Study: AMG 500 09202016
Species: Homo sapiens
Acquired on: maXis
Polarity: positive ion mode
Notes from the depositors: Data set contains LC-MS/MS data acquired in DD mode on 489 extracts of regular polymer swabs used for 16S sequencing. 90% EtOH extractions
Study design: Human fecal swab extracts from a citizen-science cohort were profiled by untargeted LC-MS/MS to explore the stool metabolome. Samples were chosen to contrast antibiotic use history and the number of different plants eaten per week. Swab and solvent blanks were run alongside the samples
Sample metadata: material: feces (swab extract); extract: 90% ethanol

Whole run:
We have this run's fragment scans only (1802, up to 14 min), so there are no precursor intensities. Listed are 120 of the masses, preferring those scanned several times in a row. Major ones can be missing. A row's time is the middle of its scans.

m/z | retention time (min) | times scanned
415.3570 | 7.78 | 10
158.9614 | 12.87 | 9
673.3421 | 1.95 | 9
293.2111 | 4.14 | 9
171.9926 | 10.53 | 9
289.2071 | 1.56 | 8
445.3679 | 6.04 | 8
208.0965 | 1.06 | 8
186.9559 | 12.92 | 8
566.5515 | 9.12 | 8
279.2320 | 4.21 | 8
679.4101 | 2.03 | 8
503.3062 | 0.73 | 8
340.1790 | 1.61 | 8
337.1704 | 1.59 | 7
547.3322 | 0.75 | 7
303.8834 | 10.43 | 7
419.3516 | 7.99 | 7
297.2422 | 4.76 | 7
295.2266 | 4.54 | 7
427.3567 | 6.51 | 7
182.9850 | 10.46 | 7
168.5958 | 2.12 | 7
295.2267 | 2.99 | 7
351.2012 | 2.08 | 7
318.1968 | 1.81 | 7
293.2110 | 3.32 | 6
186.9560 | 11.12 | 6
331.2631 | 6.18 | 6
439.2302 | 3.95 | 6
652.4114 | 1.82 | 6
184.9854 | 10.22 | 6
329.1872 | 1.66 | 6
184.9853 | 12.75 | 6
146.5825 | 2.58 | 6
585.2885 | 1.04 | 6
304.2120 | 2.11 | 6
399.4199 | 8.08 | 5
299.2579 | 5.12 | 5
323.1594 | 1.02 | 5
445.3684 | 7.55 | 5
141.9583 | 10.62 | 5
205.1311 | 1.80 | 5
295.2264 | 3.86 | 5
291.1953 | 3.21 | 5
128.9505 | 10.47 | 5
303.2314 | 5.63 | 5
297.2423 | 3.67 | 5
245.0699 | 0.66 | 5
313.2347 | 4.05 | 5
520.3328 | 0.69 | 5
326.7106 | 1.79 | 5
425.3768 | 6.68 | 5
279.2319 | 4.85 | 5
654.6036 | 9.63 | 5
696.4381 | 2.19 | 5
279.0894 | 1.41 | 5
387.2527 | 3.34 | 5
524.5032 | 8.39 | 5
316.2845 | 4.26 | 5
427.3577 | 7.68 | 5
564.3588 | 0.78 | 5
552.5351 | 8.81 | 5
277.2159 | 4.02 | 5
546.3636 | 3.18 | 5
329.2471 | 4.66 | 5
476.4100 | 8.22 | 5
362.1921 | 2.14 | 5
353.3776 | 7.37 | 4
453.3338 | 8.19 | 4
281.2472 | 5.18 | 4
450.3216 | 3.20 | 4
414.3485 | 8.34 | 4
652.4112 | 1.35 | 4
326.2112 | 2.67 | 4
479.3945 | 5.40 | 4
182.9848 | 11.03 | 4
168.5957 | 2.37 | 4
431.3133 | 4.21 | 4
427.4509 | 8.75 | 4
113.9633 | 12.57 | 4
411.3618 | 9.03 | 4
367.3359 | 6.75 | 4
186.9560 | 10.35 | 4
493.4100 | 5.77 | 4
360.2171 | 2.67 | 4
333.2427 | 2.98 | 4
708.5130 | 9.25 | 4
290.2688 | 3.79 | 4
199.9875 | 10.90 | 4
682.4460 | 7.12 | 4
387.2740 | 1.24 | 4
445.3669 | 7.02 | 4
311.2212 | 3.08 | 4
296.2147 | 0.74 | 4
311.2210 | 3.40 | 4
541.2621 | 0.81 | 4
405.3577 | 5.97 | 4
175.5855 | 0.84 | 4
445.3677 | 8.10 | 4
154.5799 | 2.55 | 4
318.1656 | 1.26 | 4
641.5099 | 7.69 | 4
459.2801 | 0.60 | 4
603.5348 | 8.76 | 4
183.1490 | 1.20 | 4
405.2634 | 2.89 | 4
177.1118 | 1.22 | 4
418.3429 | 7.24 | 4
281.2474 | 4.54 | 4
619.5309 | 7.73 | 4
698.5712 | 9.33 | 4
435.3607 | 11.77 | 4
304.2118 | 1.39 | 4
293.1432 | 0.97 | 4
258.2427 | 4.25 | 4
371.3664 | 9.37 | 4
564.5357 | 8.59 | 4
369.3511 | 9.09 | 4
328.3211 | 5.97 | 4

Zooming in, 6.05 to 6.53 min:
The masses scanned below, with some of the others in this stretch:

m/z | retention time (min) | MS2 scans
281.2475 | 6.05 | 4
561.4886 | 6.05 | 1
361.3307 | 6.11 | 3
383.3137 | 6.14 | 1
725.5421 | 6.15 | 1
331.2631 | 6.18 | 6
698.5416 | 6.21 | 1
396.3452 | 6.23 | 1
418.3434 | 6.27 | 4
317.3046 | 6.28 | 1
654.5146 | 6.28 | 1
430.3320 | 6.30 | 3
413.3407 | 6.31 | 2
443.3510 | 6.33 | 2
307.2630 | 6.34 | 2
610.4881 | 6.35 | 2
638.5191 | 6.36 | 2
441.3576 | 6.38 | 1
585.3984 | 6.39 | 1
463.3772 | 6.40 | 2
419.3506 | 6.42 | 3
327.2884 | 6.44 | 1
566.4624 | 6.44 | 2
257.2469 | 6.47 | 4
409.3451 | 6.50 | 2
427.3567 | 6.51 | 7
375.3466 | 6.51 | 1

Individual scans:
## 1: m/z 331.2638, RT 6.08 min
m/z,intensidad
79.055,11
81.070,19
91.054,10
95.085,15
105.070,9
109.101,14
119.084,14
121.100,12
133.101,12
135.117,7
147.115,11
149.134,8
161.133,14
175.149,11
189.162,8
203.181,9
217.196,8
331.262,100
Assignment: A weak lead: FA 22:4;O, C22H36O3, [M+H-H2O]+. (p = 0.80).
Peak formulas, by exact mass: 331.262 = C22H35O2+ (precursor); 217.196 = C16H25+; 175.149 = C13H19+; 161.133 = C12H17+; 135.117 = C10H15+; 133.101 = C10H13+; 121.100 = C9H13+; 109.101 = C8H13+; 105.070 = C8H9+; 95.085 = C7H11+; 91.054 = C7H7+; 81.070 = C6H9+; 79.055 = C6H7+

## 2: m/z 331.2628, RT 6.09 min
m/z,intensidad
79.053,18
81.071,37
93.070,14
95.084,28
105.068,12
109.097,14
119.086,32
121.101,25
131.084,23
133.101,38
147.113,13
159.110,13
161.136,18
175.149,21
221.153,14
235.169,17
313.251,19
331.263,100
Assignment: The ion is C22H35O2+.

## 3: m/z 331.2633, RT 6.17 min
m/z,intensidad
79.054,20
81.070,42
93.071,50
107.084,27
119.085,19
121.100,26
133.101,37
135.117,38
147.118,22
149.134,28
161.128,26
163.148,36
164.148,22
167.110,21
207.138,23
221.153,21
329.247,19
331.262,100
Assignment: The ion is C22H35O2+.

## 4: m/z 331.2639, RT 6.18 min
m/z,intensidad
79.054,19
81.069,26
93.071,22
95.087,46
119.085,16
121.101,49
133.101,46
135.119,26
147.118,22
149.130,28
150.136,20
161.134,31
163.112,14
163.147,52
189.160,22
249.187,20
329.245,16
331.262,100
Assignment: The ion is C22H35O2+.

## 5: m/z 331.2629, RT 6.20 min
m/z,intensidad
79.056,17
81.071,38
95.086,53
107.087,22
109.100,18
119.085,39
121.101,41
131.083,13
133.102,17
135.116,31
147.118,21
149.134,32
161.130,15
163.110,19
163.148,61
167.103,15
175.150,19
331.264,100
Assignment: The ion is C22H35O2+. This scan alone may not settle the call.

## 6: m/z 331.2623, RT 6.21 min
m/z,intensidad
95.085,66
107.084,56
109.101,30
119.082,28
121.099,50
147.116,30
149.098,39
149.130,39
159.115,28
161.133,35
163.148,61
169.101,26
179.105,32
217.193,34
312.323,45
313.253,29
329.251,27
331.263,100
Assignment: The ion is C22H35O2+. Some main peaks are unassigned, so the spectrum may be mixed.

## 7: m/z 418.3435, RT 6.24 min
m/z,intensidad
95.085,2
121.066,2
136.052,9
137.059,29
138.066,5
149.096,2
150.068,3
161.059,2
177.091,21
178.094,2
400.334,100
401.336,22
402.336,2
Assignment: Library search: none. Formula candidates: C23H49NO3P+, score 0.18. Losses from the precursor: H2O to 400.334.

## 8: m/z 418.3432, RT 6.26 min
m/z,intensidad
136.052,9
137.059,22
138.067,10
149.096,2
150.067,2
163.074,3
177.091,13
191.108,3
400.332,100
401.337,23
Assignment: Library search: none. Formula candidates: C25H44N3O2+, score 0.69. Top candidate: [M+H]+ of C25H43N3O2. Under C25H44N3O2+: assigned product ions: 400.332 C25H42N3O+, 177.091 C11H13O2+, 137.059 C8H9O2+. Losses from the precursor: H2O to 400.332.

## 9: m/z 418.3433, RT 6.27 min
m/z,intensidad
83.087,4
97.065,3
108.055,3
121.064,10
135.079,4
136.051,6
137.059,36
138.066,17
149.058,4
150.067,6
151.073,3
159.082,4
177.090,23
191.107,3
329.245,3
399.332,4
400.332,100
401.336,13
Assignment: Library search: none. Formula candidates: C23H49NO3P+, score 0.18; C25H44N3O2+, score 0.16. Losses from the precursor: H2O to 400.332.

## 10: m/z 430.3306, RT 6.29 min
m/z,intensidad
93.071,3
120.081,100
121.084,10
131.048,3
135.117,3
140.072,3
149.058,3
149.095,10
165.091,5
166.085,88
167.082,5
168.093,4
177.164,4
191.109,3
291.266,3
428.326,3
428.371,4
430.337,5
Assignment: C27H44NO3+; most likely C27H43NO3 as [M+H]+. No structure assigned. (p = 0.95). Likely class: Carboxylic acids and derivatives.
Peak formulas, by exact mass: 166.085 = C9H12NO2+; 165.091 = C10H13O2+; 120.081 = C8H10N+

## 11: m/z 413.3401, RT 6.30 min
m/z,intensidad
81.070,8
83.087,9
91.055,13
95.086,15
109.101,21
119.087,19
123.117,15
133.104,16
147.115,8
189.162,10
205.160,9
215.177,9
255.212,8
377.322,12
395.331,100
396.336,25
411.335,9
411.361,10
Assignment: C28H45O2+; most likely C28H44O2 as [M+H]+. No structure assigned. (p = 0.75).
Peak formulas, by exact mass: 395.331 = C28H43O+; 123.117 = C9H15+; 109.101 = C8H13+; 95.086 = C7H11+; 91.055 = C7H7+; 81.070 = C6H9+
Ranked candidates for C28H44O2 [M+H]+: 1alpha-hydroxyvitamin D2, C=C1C(=CC=C2CCCC3(C)C2CCC3C(C)C=CC(C)C(C)C)CC(O)CC1O 0.47; zymosterol intermediate 1b, CC(C)=CCCC(C)C1CCC2C3=C(CCC21C)C1(C)CCC(O)C(C=O)C1CC3 0.15; something else 0.38

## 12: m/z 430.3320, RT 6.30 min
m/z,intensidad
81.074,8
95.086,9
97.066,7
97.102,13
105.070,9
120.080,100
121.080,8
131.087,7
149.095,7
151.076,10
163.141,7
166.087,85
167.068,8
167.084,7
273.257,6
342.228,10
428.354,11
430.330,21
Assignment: The ion is C27H44NO3+. (p = 0.99).
Peak formulas, by exact mass: 430.330 = C27H44NO3+ (precursor); 273.257 = C20H33+; 167.084 = C13H11+; 166.087 = C9H12NO2+; 151.076 = C9H11O2+; 120.080 = C8H10N+; 105.070 = C8H9+; 95.086 = C7H11+

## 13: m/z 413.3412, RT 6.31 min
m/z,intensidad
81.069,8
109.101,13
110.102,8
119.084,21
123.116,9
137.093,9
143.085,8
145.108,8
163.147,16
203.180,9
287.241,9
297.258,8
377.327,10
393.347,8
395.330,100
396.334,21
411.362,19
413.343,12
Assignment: The ion is C28H45O2+. (p = 0.97). Likely class: Steroids and steroid derivatives.
Peak formulas, by exact mass: 413.343 = C28H45O2+ (precursor); 395.330 = C28H43O+; 297.258 = C22H33+; 143.085 = C11H11+; 123.116 = C9H15+; 109.101 = C8H13+; 81.069 = C6H9+
Ranked candidates for C28H44O2 [M+H]+: 1alpha-hydroxyvitamin D2, C=C1C(=CC=C2CCCC3(C)C2CCC3C(C)C=CC(C)C(C)C)CC(O)CC1O 0.47; zymosterol intermediate 1b, CC(C)=CCCC(C)C1CCC2C3=C(CCC21C)C1(C)CCC(O)C(C=O)C1CC3 0.15; Parguesterol A, C=C(CCC(C)C1CCC2C3C(C=O)=C4CC(O)CCC4(C)C3CCC12C)C(C)C 0.05; something else 0.33

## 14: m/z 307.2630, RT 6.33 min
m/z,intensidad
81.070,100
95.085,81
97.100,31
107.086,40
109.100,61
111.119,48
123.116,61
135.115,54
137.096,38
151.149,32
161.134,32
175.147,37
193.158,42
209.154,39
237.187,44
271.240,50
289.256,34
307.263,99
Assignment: The ion is C20H35O2+.

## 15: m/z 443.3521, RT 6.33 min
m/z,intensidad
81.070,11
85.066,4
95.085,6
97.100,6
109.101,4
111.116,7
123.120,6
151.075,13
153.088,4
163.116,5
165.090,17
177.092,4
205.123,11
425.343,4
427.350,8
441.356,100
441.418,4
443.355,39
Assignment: C29H47O3+; most likely C29H46O3 as [M+H]+. No structure assigned.

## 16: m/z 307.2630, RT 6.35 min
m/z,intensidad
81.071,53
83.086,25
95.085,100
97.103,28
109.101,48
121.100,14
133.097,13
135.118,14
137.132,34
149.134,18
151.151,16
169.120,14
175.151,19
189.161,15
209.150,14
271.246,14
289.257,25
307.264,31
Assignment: The ion is C20H35O2+. (p = 1.00).
Peak formulas, by exact mass: 307.264 = C20H35O2+ (precursor); 137.132 = C10H17+; 121.100 = C9H13+; 109.101 = C8H13+; 95.085 = C7H11+; 83.086 = C6H11+
Ranked candidates for C20H36O3 [M+H-H2O]+: CC(CCC1C(C)(O)CCC2C(C)(C)CCCC21C)CC(=O)O 0.10; something else 0.90

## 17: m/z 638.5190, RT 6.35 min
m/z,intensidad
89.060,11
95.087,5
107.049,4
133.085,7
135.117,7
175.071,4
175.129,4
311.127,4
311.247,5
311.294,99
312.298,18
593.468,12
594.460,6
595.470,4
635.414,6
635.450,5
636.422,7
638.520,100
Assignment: Tentative composition C34H72NO9+. (p = 0.61).
Peak formulas, by exact mass: 638.520 = C34H72NO9+ (precursor); 311.294 = C20H39O2+; 135.117 = C10H15+

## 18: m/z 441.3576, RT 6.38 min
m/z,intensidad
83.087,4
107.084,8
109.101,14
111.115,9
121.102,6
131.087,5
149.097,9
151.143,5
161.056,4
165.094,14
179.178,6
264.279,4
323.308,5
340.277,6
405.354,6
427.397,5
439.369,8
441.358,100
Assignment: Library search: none. Formula: undetermined. Low-mass fragments fit 109.101 C8H13+.

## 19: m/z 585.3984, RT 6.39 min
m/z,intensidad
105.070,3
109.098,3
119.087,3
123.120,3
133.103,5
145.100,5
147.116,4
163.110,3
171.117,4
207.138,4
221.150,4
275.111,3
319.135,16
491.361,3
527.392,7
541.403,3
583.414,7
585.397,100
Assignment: C30H58NaO9+; most likely C30H58O9 as [M+Na]+. No structure assigned. This scan alone may not settle the call. (p = 0.74).
Peak formulas, by exact mass: 585.397 = C30H58NaO9+ (precursor); 319.135 = C12H24NaO8+; 275.111 = C12H19O7+; 221.150 = C12H22NaO2+; 207.138 = C13H19O2+; 171.117 = C13H15+; 163.110 = C9H16NaO+; 147.116 = C11H15+; 105.070 = C8H9+
Ranked candidates for C30H58O9 [M+Na]+: CCCCCCCCCCCCCCCCCC(=O)OCCOCCOCCOCCOCCOCC(=O)O 0.49; something else 0.51

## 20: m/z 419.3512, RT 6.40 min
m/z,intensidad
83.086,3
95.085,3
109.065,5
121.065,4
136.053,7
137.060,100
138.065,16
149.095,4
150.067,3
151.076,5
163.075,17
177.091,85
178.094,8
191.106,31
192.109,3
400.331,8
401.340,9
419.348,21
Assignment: The ion is C27H47O3+. (p = 1.00).
Peak formulas, by exact mass: 419.348 = C27H47O3+ (precursor); 401.340 = C27H45O2+; 191.106 = C12H15O2+; 177.091 = C11H13O2+; 163.075 = C10H11O2+; 137.060 = C8H9O2+; 121.065 = C8H9O+; 109.065 = C7H9O+

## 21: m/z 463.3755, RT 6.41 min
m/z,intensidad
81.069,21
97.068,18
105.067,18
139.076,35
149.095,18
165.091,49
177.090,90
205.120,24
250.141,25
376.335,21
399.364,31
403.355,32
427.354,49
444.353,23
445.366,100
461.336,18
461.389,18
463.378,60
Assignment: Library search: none. Formula candidates: C27H52NaO4+, score 0.08. Losses from the precursor: H2O to 445.366, 2 H2O to 427.354, C2H4O2 to 403.355. Low-mass fragments fit 165.091 C10H13O2+.

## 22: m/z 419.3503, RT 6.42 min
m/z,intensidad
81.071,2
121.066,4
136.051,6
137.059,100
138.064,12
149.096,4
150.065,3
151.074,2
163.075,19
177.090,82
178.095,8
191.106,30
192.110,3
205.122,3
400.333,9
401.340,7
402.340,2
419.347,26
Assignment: C27H47O3+; most likely C27H46O3 as [M+H]+. No structure assigned. (p = 0.96). Likely class: Prenol lipids.
Peak formulas, by exact mass: 419.347 = C27H47O3+ (precursor); 401.340 = C27H45O2+; 191.106 = C12H15O2+; 177.090 = C11H13O2+; 163.075 = C10H11O2+; 137.059 = C8H9O2+; 121.066 = C8H9O+
Ranked candidates for C27H46O3 [M+H]+: Cc1cc(O)cc2c1OC(C)(CCCC(C)CCCC(C)CCCC(C)CO)CC2 0.49; something else 0.51

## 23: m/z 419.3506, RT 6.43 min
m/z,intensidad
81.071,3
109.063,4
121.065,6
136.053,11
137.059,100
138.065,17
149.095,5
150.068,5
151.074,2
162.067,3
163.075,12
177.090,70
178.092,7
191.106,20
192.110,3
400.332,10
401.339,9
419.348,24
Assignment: The ion is C27H47O3+. (p = 1.00). Likely class: Prenol lipids.
Peak formulas, by exact mass: 419.348 = C27H47O3+ (precursor); 401.339 = C27H45O2+; 191.106 = C12H15O2+; 177.090 = C11H13O2+; 163.075 = C10H11O2+; 149.095 = C10H13O+; 137.059 = C8H9O2+; 136.053 = C8H8O2+•; 121.065 = C8H9O+

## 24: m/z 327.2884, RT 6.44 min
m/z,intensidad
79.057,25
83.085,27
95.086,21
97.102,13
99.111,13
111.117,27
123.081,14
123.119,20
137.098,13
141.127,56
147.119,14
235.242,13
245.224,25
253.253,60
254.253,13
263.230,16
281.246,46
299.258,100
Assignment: Tentative composition C20H39O3+. (p = 0.59).
Peak formulas, by exact mass: 299.258 = C18H35O3+; 253.253 = C17H33O+; 235.242 = C17H31+; 141.127 = C9H17O+; 123.081 = C8H11O+; 111.117 = C8H15+; 83.085 = C6H11+

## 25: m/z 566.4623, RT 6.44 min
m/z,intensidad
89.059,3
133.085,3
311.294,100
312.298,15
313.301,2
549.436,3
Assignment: [M+NH4]+ of C30H60O8; probably CCCCCCCCCCCCCCCCCC(=O)OCCOCCOCCOCCOCCOCCO or a near isomer. (p = 0.72).
Peak formulas, by exact mass: 311.294 = C20H39O2+

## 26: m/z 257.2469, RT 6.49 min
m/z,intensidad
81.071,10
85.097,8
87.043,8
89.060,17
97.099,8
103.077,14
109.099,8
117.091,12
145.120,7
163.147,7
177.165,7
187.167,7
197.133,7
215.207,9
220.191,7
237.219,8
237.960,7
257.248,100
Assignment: C16H33O2+; most likely C16H32O2 as [M+H]+. No structure assigned.

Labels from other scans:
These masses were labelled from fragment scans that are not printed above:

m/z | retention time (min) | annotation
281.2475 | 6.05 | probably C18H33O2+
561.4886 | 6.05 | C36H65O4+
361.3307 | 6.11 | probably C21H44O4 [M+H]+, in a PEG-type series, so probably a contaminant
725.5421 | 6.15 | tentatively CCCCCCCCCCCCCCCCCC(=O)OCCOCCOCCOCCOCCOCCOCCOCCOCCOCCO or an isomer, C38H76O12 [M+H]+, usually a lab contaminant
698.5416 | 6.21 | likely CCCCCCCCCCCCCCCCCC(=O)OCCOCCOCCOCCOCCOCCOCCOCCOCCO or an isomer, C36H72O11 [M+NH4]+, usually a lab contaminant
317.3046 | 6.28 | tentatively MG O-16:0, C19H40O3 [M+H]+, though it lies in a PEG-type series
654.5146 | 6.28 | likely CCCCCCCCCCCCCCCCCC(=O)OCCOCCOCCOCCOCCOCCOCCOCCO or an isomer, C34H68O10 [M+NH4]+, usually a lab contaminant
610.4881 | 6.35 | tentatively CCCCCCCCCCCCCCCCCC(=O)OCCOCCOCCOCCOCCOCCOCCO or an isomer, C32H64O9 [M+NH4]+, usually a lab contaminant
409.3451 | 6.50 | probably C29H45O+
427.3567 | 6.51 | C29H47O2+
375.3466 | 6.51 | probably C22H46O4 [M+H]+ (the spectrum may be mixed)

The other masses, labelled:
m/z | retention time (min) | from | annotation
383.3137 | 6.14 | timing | probably [M+Na]+ of the molecule that gives 361.3307 (C21H44O4), in a PEG-type series, so probably a contaminant
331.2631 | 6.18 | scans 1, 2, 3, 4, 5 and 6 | tentatively FA 22:4;O, C22H36O3 [M+H-H2O]+
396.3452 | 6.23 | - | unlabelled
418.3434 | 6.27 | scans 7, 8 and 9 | unlabelled
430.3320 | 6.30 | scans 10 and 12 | probably C27H43NO3 [M+H]+
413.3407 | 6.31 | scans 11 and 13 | probably C28H44O2 [M+H]+
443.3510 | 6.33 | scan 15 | probably C29H46O3 [M+H]+
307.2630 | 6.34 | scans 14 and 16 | probably C20H35O2+
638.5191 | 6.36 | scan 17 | tentatively C34H72NO9+
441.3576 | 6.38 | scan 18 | unlabelled
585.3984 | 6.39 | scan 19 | probably C30H58O9 [M+Na]+
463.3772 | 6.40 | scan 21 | unlabelled
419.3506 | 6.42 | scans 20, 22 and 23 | probably C27H46O3 [M+H]+
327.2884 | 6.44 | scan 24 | tentatively C20H39O3+
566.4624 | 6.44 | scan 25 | likely CCCCCCCCCCCCCCCCCC(=O)OCCOCCOCCOCCOCCOCCO or an isomer, C30H60O8 [M+NH4]+, usually a lab contaminant
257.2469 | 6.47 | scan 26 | probably C16H32O2 [M+H]+

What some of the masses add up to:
- At 6.11 min, 2 masses probably come from one molecule, C21H44O4, in a PEG-type series, so probably a contaminant: 361.3307 [M+H]+ and 383.3137 [M+Na]+.